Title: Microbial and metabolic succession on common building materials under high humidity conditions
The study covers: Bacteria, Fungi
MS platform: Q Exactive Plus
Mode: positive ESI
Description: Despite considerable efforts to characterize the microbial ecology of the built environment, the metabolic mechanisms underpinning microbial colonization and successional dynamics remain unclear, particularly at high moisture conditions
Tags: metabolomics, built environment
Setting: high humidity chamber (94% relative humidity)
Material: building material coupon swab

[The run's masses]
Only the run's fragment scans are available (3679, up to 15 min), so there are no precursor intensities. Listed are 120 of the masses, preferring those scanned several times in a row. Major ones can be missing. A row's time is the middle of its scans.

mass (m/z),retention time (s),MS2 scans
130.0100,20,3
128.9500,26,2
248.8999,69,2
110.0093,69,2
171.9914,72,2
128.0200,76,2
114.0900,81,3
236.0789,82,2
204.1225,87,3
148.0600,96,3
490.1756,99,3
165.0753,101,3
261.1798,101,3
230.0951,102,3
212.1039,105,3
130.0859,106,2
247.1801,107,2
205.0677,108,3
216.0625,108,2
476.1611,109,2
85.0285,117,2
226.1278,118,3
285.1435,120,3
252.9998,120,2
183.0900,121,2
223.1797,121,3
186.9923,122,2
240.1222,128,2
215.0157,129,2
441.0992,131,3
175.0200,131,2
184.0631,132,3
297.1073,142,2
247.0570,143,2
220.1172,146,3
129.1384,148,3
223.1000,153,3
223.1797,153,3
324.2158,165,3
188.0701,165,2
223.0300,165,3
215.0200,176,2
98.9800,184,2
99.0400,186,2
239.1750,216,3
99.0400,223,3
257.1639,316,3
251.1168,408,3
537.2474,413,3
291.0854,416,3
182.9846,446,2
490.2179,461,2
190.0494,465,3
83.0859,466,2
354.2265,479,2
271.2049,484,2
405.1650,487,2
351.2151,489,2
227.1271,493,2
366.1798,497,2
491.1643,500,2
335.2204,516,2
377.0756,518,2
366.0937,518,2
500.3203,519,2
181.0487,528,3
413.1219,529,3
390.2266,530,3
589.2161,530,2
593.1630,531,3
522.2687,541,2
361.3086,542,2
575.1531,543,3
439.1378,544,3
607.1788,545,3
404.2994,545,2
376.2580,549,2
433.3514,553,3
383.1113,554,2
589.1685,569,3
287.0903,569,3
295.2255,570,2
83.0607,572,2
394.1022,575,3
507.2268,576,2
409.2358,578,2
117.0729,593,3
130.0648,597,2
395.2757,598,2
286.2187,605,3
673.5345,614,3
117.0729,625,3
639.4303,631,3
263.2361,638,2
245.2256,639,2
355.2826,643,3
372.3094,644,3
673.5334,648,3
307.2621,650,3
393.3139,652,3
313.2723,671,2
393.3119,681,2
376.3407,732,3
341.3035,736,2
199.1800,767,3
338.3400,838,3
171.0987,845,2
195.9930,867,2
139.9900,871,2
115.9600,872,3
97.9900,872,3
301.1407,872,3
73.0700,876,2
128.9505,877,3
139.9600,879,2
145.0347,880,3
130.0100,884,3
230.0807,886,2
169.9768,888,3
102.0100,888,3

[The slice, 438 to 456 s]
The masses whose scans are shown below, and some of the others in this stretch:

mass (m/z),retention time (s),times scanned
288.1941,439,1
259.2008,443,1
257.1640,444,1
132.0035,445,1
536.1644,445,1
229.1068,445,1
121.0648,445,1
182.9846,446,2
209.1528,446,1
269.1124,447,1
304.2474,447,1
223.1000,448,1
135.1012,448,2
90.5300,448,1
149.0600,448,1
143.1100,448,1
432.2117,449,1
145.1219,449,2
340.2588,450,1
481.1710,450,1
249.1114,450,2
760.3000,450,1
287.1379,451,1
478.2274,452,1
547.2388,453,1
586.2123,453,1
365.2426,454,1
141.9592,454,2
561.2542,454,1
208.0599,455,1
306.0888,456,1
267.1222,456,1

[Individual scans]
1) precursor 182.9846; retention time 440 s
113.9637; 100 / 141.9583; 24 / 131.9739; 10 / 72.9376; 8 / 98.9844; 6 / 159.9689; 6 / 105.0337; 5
Reads as inorganic or metal-containing ion.

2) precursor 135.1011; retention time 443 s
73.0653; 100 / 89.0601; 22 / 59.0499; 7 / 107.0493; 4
[M+H]+ of C6H14O3, probably 2-(2-Ethoxyethoxy)ethanol, CCOCCOCCO. Class: Organooxygen compounds.
Chance of each structure for C6H14O3 [M+H]+: 0.80 2-(2-Ethoxyethoxy)ethanol, CCOCCOCCO; 0.20 other
Fragment ions: 89.0601: C4H9O2+ (loss of C2H6O); 73.0653: C4H9O+ (*CCOCC); 59.0499: C3H7O+ (loss of C3H8O2)

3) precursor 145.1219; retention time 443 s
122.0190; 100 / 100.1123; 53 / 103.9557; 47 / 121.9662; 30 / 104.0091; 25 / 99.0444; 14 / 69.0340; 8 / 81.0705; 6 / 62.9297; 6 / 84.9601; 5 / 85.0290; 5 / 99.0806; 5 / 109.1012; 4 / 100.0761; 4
C8H17O2+; most likely C8H16O2 as [M+H]+. No structure assigned. Some main peaks are unassigned, so the spectrum may be mixed.

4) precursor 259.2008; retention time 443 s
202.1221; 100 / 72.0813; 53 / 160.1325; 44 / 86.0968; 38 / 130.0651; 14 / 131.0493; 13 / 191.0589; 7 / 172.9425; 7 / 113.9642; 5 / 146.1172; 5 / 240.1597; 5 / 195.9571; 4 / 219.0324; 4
By mass alone: 86.0968 C5H12N+, 72.0813 C4H10N+. Commonly read as 86.0968 (leucine or isoleucine immonium), though other structures fit. No confident formula. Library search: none.

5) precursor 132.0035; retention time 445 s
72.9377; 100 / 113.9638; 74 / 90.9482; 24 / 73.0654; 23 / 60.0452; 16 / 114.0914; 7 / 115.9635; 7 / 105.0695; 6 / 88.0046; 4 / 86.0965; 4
No confident formula. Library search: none.

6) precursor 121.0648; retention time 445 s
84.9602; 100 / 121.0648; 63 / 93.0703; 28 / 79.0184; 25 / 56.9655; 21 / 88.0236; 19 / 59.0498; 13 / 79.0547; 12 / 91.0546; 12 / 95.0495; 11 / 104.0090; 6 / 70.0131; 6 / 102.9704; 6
The ion is C8H9O+.

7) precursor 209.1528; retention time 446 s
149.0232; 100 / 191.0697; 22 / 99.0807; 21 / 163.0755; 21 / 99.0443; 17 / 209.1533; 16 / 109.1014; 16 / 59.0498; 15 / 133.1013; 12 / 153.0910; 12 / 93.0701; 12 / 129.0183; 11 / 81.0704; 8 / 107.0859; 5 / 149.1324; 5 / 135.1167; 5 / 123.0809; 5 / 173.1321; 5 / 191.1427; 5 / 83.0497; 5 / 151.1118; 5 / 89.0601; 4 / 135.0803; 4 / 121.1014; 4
The ion is C13H21O2+. Some main peaks are unassigned, so the spectrum may be mixed.

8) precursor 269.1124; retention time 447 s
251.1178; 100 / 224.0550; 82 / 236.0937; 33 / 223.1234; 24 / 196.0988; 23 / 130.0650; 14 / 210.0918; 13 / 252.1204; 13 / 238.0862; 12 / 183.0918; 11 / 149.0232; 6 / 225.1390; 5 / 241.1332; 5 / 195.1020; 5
Best ion formula, uncertain: C12H17N2O5+. A better scan would help confirm this.

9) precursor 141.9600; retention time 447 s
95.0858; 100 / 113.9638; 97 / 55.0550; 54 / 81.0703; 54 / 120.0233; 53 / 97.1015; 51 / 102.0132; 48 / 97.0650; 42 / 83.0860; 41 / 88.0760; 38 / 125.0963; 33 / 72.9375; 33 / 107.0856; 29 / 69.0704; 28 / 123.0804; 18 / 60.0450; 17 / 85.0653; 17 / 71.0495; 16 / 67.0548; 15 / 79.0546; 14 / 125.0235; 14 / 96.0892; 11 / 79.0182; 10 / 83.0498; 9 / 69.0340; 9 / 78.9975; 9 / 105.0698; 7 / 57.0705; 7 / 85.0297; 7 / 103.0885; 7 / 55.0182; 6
No confident formula. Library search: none.

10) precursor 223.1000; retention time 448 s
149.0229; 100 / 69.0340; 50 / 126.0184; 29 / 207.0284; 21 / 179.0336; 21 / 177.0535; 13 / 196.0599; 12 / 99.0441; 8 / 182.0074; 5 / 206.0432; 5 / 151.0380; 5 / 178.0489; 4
No confident formula. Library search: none.

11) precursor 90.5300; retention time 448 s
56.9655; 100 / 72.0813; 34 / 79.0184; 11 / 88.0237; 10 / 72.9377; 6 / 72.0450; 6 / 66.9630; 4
No confident formula. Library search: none.

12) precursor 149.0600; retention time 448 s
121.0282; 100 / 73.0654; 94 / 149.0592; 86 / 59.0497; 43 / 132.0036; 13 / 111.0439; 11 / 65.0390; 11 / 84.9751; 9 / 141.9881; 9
C9H9O2+; most likely C9H8O2 as [M+H]+. No structure assigned.

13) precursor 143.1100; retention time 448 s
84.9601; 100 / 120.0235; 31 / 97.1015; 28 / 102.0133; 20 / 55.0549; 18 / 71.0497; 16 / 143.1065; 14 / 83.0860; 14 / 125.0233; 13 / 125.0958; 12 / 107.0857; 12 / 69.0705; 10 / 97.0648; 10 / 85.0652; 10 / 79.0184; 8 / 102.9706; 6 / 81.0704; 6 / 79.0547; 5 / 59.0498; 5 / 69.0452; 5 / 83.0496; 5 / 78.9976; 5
No confident formula. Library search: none.

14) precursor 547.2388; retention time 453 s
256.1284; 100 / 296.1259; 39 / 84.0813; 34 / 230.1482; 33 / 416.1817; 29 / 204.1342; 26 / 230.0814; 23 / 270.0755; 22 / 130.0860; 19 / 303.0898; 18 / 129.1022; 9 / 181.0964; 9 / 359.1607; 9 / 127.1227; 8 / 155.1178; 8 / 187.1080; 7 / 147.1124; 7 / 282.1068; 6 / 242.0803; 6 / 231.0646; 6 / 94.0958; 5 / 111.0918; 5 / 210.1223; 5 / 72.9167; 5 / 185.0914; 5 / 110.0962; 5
By mass alone: 155.1178 C8H15N2O+, 147.1124 C6H15N2O2+, 129.1022 C6H13N2O+, 127.1227 C7H15N2+, 84.0813 C5H10N+. Commonly read as 84.0813 (lysine or pipecolate immonium), though other structures fit. No confident formula. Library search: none.

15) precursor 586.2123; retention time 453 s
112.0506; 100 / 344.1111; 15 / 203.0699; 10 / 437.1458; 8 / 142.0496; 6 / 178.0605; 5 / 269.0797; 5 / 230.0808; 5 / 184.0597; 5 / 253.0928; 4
By mass alone: 142.0496 C6H8NO3+, 112.0506 C4H6N3O+. No confident formula. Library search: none.

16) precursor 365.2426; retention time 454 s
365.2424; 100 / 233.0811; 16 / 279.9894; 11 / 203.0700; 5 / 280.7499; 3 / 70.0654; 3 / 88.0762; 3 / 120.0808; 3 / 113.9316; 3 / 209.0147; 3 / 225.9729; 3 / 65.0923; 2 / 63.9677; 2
Best ion formula, uncertain: C20H33N2O4+. A better scan would help confirm this.

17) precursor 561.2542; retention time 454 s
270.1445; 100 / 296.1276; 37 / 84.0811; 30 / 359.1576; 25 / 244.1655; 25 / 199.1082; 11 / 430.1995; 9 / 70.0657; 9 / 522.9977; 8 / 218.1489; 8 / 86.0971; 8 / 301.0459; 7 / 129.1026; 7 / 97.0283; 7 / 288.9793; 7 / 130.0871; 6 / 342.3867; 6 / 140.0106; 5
By mass alone: 129.1026 C6H13N2O+, 97.0283 C5H5O2+, 86.0971 C5H12N+, 84.0811 C5H10N+, 70.0657 C4H8N+. Commonly read as 84.0811 (lysine or pipecolate immonium), though other structures fit. No confident formula. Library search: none.

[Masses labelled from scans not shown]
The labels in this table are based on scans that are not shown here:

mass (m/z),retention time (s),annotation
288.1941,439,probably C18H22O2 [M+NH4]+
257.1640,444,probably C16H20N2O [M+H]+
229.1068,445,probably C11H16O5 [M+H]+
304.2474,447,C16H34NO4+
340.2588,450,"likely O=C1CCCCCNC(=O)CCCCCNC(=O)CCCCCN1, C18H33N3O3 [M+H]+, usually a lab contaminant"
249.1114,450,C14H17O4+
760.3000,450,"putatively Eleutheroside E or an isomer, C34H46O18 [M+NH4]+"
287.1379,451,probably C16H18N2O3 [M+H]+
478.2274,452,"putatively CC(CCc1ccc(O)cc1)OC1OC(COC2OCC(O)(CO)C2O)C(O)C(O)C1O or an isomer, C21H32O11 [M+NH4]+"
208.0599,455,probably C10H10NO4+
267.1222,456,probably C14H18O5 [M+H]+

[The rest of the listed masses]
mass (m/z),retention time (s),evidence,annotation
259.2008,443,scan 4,unlabelled
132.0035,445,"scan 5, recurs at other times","unlabelled (perhaps background, or a peak's tail)"
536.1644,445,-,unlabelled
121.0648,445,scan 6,probably C8H9O+
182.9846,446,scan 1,probably an inorganic or metal-containing ion
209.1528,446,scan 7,probably C13H21O2+ (the spectrum may be mixed)
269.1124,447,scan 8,tentatively C12H17N2O5+
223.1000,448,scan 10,unlabelled
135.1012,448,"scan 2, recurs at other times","likely 2-(2-Ethoxyethoxy)ethanol, C6H14O3 [M+H]+, usually a lab contaminant (perhaps background, or a peak's tail)"
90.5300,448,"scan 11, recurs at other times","unlabelled (perhaps background, or a peak's tail)"
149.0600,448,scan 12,probably C9H8O2 [M+H]+
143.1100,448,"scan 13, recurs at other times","unlabelled (perhaps background, or a peak's tail)"
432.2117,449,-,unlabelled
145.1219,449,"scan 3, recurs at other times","probably C8H16O2 [M+H]+ (the spectrum may be mixed) (perhaps background, or a peak's tail)"
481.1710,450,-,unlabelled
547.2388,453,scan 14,unlabelled
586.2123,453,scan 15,unlabelled
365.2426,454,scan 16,tentatively C20H33N2O4+
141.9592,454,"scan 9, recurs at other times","unlabelled (perhaps background, or a peak's tail)"
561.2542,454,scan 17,unlabelled
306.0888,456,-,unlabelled